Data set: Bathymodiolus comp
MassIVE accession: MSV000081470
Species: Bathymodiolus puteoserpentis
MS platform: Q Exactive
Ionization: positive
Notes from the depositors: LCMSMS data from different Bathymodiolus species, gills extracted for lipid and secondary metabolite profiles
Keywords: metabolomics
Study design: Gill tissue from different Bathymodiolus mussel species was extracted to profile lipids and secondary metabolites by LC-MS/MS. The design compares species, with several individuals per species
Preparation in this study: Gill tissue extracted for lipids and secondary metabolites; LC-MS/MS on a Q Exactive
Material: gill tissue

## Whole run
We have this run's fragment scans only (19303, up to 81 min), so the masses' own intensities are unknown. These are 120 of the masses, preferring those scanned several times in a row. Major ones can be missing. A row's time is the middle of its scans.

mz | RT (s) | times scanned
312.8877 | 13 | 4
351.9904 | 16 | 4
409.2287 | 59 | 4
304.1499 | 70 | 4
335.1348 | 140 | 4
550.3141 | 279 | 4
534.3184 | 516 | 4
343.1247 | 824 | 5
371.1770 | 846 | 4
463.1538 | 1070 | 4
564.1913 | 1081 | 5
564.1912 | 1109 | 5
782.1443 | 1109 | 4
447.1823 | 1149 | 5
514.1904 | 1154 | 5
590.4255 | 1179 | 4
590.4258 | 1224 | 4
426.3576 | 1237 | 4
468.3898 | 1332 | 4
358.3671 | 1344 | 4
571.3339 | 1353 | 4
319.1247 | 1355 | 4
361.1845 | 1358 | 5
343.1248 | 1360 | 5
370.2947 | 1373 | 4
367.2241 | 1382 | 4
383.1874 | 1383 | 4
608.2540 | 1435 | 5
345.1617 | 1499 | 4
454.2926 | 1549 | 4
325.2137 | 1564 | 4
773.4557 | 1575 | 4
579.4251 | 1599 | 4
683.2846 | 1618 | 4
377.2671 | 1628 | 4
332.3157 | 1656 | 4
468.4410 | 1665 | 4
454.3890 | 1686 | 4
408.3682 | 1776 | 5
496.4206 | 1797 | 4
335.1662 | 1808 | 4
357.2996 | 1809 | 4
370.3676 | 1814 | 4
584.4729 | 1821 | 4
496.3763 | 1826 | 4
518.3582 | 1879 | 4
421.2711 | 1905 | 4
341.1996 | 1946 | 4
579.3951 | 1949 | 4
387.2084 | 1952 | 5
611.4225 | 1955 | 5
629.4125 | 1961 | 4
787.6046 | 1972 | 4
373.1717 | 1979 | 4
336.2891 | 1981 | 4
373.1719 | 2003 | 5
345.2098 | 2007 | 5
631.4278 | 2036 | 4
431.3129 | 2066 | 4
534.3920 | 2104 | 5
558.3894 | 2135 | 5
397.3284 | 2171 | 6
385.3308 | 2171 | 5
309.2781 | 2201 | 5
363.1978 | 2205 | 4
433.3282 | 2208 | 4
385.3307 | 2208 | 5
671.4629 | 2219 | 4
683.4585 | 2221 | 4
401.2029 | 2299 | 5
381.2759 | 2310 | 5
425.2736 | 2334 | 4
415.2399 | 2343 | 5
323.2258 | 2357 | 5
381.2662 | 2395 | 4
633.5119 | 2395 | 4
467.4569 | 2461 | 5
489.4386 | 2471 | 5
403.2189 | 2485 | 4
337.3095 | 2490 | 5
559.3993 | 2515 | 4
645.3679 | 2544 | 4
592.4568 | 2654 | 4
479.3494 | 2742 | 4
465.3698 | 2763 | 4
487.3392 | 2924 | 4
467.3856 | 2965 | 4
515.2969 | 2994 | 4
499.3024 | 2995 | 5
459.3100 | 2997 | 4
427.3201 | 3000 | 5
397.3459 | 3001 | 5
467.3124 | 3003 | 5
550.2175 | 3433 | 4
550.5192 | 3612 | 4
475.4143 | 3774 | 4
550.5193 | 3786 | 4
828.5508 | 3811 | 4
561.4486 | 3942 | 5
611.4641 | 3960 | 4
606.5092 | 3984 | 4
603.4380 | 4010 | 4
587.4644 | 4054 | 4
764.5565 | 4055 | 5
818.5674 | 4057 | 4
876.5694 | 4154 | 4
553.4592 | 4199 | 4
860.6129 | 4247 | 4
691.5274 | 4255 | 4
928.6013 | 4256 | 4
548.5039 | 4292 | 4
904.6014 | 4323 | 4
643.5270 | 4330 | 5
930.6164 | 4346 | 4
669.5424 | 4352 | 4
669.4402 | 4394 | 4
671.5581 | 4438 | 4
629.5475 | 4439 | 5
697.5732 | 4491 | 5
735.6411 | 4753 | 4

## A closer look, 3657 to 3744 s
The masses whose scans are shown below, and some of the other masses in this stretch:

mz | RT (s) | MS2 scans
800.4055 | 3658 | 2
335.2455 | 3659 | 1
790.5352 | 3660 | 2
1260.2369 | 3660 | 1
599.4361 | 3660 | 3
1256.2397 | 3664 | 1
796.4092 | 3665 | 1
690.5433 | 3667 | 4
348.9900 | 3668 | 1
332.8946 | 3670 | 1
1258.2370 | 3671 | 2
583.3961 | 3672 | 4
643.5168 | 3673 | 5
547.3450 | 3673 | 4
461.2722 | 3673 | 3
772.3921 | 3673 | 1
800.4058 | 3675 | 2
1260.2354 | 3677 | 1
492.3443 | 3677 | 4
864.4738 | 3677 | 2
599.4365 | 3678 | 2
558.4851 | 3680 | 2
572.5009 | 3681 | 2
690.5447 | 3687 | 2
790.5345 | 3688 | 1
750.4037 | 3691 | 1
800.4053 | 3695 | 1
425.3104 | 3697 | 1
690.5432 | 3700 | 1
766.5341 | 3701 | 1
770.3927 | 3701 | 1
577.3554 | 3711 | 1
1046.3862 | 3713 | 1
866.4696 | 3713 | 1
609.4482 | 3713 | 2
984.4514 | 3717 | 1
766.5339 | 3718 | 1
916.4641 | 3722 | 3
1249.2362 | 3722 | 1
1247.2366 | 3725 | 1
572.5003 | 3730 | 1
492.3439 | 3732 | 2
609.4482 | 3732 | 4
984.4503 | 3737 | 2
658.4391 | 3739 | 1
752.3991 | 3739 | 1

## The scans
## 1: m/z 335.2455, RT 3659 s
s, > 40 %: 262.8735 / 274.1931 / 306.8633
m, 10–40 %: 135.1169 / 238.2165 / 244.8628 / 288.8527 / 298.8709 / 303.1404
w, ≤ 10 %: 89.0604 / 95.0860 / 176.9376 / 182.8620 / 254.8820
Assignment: By mass alone: 135.1169 C10H15+, 95.0860 C7H11+, 89.0604 C4H9O2+.

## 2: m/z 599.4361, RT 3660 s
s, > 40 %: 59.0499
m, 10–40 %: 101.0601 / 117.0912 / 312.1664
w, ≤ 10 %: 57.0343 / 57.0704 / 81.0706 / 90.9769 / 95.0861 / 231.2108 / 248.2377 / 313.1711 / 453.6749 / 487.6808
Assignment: [M+H]+ of C30H62O11; a weak lead is CC(O)COC(C)COC(C)COC(C)COC(C)COCC(C)OCC(C)OCC(C)OCC(C)OCC(C)O or something close to it.
Peaks: m/z 57.0343 C3H5O+; m/z 57.0704 C4H9+; m/z 59.0499 C3H7O+; m/z 81.0706 C6H9+; m/z 95.0861 C7H11+; m/z 101.0601 C5H9O2+; m/z 117.0912 C6H13O2+; m/z 231.2108 C17H27+

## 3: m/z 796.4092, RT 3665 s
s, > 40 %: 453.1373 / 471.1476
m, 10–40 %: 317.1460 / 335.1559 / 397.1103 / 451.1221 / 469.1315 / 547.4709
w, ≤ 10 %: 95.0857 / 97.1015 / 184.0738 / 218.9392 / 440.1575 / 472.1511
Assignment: By mass alone: 97.1015 C7H13+, 95.0857 C7H11+.

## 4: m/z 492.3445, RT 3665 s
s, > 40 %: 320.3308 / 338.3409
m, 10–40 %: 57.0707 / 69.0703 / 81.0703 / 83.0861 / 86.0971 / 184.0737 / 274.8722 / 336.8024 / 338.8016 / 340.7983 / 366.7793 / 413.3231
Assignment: Ion formula C25H51NO6P+; adduct and structure open.

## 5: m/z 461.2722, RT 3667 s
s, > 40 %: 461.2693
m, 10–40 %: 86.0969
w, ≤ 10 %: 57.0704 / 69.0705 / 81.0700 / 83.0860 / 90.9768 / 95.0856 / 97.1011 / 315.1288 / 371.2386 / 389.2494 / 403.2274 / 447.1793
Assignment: By mass alone: 97.1011 C7H13+, 95.0856 C7H11+, 86.0969 C5H12N+, 83.0860 C6H11+, 81.0700 C6H9+, 69.0705 C5H9+, 57.0704 C4H9+.

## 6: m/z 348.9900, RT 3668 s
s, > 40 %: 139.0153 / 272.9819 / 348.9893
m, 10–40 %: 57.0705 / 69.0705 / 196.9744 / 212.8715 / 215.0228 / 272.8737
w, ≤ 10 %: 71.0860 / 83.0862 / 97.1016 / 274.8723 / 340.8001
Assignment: Likely Tris(1-chloro-2-propyl)phosphate, CC(CCl)OP(=O)(OC(C)CCl)OC(C)CCl or a close isomer (C9H18Cl3O4P, [M+Na]+). Class: Organic phosphoric acids and derivatives.
Chance of each structure for C9H18Cl3O4P [M+Na]+: Tris(1-chloro-2-propyl)phosphate, CC(CCl)OP(=O)(OC(C)CCl)OC(C)CCl: 0.29; Tris(3-chloropropyl) phosphate, O=P(OCCCCl)(OCCCCl)OCCCCl: 0.05; bis(1-chloropropan-2-yl) 2-chloropropyl phosphate, CC(Cl)COP(=O)(OC(C)CCl)OC(C)CCl: 0.04; Tris(2-chloropropyl) phosphate, CC(Cl)COP(=O)(OCC(C)Cl)OCC(C)Cl: 0.03; not listed: 0.59
Peaks: m/z 57.0705 C4H9+; m/z 69.0705 C5H9+; m/z 71.0860 C5H11+; m/z 83.0862 C6H11+; m/z 97.1016 C7H13+; m/z 272.9819 C6H13Cl2NaO4P+ loss of C3H5Cl; m/z 348.9893 C9H18Cl3NaO4P+ (precursor)

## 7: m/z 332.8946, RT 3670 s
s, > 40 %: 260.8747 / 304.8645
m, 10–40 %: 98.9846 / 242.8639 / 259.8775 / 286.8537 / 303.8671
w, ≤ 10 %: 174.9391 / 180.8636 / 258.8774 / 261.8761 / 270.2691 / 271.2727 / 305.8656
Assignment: Reads as inorganic or metal-containing ion.

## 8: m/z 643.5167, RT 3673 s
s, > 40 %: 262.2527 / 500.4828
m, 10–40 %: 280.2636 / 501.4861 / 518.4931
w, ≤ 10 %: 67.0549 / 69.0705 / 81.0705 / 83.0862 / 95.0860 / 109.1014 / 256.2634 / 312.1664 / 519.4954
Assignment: [M+H]+ of C36H71N2O5P; a weak lead is CCCCCCCCCC=CCCC=CC(O)C(COP(=O)(O)CCN)NC(=O)CCCCCCCCCCCCCCC or something close to it.
Chance of each structure for C36H71N2O5P [M+H]+: CCCCCCCCCC=CCCC=CC(O)C(COP(=O)(O)CCN)NC(=O)CCCCCCCCCCCCCCC: 0.28; not listed: 0.72
Peaks: m/z 67.0549 C5H7+; m/z 69.0705 C5H9+; m/z 81.0705 C6H9+; m/z 83.0862 C6H11+; m/z 95.0860 C7H11+; m/z 109.1014 C8H13+; m/z 262.2527 C18H32N+; m/z 280.2636 C18H34NO+; m/z 500.4828 C34H62NO+; m/z 518.4931 C34H64NO2+

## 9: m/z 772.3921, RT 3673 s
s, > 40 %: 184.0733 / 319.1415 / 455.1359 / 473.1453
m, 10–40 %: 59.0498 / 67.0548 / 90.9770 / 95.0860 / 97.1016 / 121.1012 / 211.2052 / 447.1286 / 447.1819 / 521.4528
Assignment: By mass alone: 121.1012 C9H13+, 97.1016 C7H13+, 95.0860 C7H11+, 67.0548 C5H7+, 59.0498 C3H7O+.

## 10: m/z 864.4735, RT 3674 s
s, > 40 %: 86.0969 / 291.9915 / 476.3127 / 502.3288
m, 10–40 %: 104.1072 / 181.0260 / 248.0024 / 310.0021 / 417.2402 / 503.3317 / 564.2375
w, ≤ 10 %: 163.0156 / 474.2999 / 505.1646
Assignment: By mass alone: 104.1072 C5H14NO+, 86.0969 C5H12N+.

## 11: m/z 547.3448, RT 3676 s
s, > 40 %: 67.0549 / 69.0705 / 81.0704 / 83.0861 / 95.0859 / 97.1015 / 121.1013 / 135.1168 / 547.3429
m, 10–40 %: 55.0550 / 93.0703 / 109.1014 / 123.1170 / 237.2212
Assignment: By mass alone: 135.1168 C10H15+, 123.1170 C9H15+, 121.1013 C9H13+, 109.1014 C8H13+, 97.1015 C7H13+, 95.0859 C7H11+, 93.0703 C7H9+, 83.0861 C6H11+, 81.0704 C6H9+, 69.0705 C5H9+, 67.0549 C5H7+. Tentative formulas, best first: C32H51O5S+, score 0.34; C26H52NaO10+, score 0.13.

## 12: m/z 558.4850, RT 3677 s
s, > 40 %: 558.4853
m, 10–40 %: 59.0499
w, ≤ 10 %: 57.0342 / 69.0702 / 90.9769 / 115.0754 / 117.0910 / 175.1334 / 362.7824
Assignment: A weak lead: Cer 34:2;O2, C34H65NO3, [M+Na]+. This ion alone may not settle the call.
Peaks: m/z 57.0342 C3H5O+; m/z 59.0499 C3H7O+; m/z 117.0910 C6H13O2+; m/z 175.1334 C9H19O3+; m/z 558.4853 C34H65NNaO3+ (precursor)

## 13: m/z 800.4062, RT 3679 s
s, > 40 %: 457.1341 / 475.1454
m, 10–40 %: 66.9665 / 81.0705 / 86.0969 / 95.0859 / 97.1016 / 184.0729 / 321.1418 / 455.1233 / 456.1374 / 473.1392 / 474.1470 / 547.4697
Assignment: By mass alone: 97.1016 C7H13+, 95.0859 C7H11+, 86.0969 C5H12N+, 81.0705 C6H9+.

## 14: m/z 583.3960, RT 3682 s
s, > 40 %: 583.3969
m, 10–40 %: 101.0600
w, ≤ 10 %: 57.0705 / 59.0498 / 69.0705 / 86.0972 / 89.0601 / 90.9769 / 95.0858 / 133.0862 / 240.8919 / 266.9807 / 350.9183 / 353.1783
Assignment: By mass alone: 101.0600 C5H9O2+, 95.0858 C7H11+, 89.0601 C4H9O2+, 86.0972 C5H12N+, 69.0705 C5H9+, 59.0498 C3H7O+. Tentative formulas, best first: C31H55N2O8+, score 0.11.

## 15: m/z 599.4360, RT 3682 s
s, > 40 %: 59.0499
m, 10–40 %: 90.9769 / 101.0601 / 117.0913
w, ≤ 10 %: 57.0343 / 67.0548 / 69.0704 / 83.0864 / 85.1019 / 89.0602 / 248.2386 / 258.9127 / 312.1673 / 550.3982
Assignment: [M+H]+ of C30H62O11; a weak lead is CC(O)COC(C)COC(C)COC(C)COC(C)COCC(C)OCC(C)OCC(C)OCC(C)OCC(C)O or something close to it.
Peaks: m/z 57.0343 C3H5O+; m/z 59.0499 C3H7O+; m/z 67.0548 C5H7+; m/z 69.0704 C5H9+; m/z 83.0864 C6H11+; m/z 85.1019 C6H13+; m/z 89.0602 C4H9O2+; m/z 101.0601 C5H9O2+; m/z 117.0913 C6H13O2+

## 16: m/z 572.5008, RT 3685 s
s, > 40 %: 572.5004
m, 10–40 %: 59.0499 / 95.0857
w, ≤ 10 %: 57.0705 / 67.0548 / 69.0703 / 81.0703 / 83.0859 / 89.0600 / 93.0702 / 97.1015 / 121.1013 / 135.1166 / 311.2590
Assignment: C35H67NNaO3+; most likely C35H67NO3 as [M+Na]+. No structure assigned.
Peaks: m/z 57.0705 C4H9+; m/z 59.0499 C3H7O+; m/z 67.0548 C5H7+; m/z 69.0703 C5H9+; m/z 81.0703 C6H9+; m/z 83.0859 C6H11+; m/z 93.0702 C7H9+; m/z 95.0857 C7H11+; m/z 97.1015 C7H13+; m/z 121.1013 C9H13+; m/z 135.1166 C10H15+; m/z 311.2590 C19H35O3+; m/z 572.5004 C35H67NNaO3+ (precursor)

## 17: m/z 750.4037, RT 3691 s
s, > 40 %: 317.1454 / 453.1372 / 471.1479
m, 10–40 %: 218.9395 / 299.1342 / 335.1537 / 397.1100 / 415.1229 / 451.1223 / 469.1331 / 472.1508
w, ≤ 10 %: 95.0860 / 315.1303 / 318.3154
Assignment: By mass alone: 95.0860 C7H11+. Tentative formulas, best first: C37H61NNaO13+, score 0.16.

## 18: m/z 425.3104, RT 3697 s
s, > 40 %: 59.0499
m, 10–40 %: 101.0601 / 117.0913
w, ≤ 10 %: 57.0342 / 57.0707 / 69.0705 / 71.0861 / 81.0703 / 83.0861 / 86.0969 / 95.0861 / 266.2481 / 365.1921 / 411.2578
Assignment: Likely PPG (7), CC(O)COC(C)COC(C)COC(C)COC(C)COC(C)COC(C)CO or a close isomer (C21H44O8, [M+H]+).
Chance of each structure for C21H44O8 [M+H]+: PPG (7), CC(O)COC(C)COC(C)COC(C)COC(C)COC(C)COC(C)CO: 0.47; not listed: 0.53
Peaks: m/z 57.0342 C3H5O+; m/z 57.0707 C4H9+; m/z 59.0499 C3H7O+; m/z 69.0705 C5H9+; m/z 81.0703 C6H9+; m/z 83.0861 C6H11+; m/z 101.0601 C5H9O2+; m/z 117.0913 C6H13O2+

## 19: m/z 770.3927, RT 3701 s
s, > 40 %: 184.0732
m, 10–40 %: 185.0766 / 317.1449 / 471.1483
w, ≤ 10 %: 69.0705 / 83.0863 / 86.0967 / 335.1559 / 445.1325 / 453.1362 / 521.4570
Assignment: By mass alone: 86.0967 C5H12N+, 69.0705 C5H9+.

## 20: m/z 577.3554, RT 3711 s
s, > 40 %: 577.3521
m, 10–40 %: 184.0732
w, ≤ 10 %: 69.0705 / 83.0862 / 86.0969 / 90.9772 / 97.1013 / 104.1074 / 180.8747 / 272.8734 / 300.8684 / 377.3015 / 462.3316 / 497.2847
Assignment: By mass alone: 104.1074 C5H14NO+, 97.1013 C7H13+, 86.0969 C5H12N+, 83.0862 C6H11+, 69.0705 C5H9+.

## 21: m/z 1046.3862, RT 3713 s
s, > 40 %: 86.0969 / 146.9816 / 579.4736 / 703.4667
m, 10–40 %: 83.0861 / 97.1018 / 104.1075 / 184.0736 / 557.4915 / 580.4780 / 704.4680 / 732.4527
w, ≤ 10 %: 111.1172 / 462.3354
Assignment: By mass alone: 111.1172 C8H15+, 104.1075 C5H14NO+, 97.1018 C7H13+, 86.0969 C5H12N+, 83.0861 C6H11+.

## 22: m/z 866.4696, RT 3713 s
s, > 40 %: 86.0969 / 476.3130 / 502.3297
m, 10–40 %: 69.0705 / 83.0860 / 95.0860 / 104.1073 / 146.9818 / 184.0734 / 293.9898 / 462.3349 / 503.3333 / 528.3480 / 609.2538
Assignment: By mass alone: 104.1073 C5H14NO+, 95.0860 C7H11+, 86.0969 C5H12N+, 83.0860 C6H11+, 69.0705 C5H9+.

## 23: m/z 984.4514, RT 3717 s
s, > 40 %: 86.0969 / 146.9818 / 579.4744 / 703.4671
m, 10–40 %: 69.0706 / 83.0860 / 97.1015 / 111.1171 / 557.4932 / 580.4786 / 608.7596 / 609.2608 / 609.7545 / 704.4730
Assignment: By mass alone: 111.1171 C8H15+, 97.1015 C7H13+, 86.0969 C5H12N+, 83.0860 C6H11+, 69.0706 C5H9+.

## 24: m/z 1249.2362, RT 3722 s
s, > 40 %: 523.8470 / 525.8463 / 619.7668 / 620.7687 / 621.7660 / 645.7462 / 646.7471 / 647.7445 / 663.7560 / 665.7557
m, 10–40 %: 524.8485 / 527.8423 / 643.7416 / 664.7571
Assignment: Not annotated.

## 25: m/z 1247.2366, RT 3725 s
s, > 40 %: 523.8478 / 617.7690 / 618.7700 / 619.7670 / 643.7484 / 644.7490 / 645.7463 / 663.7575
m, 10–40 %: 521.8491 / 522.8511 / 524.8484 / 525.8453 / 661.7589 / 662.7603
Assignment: Unassigned.

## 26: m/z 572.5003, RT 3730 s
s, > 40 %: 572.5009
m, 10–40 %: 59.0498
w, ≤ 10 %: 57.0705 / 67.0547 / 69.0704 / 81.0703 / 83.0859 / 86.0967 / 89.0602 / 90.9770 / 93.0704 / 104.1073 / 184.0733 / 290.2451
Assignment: By mass alone: 104.1073 C5H14NO+, 93.0704 C7H9+, 89.0602 C4H9O2+, 86.0967 C5H12N+, 83.0859 C6H11+, 81.0703 C6H9+, 69.0704 C5H9+, 67.0547 C5H7+, 59.0498 C3H7O+, 57.0705 C4H9+.

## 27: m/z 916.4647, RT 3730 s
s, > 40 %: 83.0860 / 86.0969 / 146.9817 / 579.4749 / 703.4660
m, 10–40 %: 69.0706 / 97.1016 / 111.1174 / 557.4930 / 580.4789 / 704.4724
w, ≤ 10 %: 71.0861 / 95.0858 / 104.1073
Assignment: By mass alone: 111.1174 C8H15+, 104.1073 C5H14NO+, 97.1016 C7H13+, 95.0858 C7H11+, 86.0969 C5H12N+, 83.0860 C6H11+, 71.0861 C5H11+, 69.0706 C5H9+.

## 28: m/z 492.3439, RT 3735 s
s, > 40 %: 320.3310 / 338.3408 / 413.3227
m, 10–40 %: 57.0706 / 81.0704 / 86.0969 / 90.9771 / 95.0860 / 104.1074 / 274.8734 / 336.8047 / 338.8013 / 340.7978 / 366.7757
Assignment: Likely the lipid LPE O-20:2 (C25H50NO6P, [M+H]+).
Peaks: m/z 57.0706 C4H9+; m/z 81.0704 C6H9+; m/z 86.0969 C5H12N+; m/z 95.0860 C7H11+; m/z 104.1074 C5H14NO+; m/z 320.3310 C22H42N+

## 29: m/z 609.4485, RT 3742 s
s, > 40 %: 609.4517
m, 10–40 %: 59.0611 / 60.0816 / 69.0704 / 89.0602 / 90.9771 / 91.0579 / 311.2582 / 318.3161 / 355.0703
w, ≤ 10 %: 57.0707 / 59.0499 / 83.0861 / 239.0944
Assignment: By mass alone: 89.0602 C4H9O2+, 83.0861 C6H11+, 69.0704 C5H9+, 59.0611 C2H7N2+, 59.0499 C3H7O+.

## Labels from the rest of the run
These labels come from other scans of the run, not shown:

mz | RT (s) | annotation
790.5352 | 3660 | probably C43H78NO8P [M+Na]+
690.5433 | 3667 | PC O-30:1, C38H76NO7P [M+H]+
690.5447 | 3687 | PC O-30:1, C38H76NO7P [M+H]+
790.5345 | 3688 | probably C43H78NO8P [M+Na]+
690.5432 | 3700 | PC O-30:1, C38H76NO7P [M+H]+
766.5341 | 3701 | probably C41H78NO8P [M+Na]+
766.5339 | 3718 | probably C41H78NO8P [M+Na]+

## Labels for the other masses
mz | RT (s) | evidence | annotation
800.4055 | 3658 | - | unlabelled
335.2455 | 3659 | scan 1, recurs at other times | unlabelled (perhaps background, or a peak's tail)
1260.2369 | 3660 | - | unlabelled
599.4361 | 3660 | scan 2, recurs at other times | tentatively CC(O)COC(C)COC(C)COC(C)COC(C)COCC(C)OCC(C)OCC(C)OCC(C)OCC(C)O or an isomer, C30H62O11 [M+H]+, usually a lab contaminant (perhaps background, or a peak's tail)
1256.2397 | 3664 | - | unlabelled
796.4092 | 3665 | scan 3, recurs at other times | unlabelled (perhaps background, or a peak's tail)
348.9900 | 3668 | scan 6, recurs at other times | likely Tris(1-chloro-2-propyl)phosphate or an isomer, C9H18Cl3O4P [M+Na]+, usually a lab contaminant (perhaps background, or a peak's tail)
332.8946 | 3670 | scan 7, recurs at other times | probably an inorganic or metal-containing ion (perhaps background, or a peak's tail)
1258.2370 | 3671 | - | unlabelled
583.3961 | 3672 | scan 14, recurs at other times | unlabelled (perhaps background, or a peak's tail)
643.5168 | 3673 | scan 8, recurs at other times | tentatively CCCCCCCCCC=CCCC=CC(O)C(COP(=O)(O)CCN)NC(=O)CCCCCCCCCCCCCCC or an isomer, C36H71N2O5P [M+H]+ (perhaps background, or a peak's tail)
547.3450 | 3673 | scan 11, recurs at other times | unlabelled (perhaps background, or a peak's tail)
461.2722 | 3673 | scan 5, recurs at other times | unlabelled (perhaps background, or a peak's tail)
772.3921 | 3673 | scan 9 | unlabelled
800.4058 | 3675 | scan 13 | unlabelled
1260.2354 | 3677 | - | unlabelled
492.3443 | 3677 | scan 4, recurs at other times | probably C25H51NO6P+ (perhaps background, or a peak's tail)
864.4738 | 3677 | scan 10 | unlabelled
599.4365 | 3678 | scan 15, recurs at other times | tentatively CC(O)COC(C)COC(C)COC(C)COC(C)COCC(C)OCC(C)OCC(C)OCC(C)OCC(C)O or an isomer, C30H62O11 [M+H]+, usually a lab contaminant (perhaps background, or a peak's tail)
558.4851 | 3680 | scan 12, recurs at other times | tentatively Cer 34:2;O2, C34H65NO3 [M+Na]+ (perhaps background, or a peak's tail)
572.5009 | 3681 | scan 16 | probably C35H67NO3 [M+Na]+
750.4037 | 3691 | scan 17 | unlabelled
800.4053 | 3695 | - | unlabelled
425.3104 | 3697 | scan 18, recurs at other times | likely PPG (7) or an isomer, C21H44O8 [M+H]+, usually a lab contaminant (perhaps background, or a peak's tail)
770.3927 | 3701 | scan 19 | unlabelled
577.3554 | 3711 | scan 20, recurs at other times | unlabelled (perhaps background, or a peak's tail)
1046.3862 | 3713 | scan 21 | unlabelled
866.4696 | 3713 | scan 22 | unlabelled
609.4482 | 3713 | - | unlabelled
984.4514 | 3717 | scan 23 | unlabelled
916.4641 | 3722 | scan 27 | unlabelled
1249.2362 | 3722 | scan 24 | unlabelled
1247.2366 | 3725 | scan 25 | unlabelled
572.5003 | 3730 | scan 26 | unlabelled
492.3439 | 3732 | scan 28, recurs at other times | likely LPE O-20:2, C25H50NO6P [M+H]+ (perhaps background, or a peak's tail)
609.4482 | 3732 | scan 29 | unlabelled
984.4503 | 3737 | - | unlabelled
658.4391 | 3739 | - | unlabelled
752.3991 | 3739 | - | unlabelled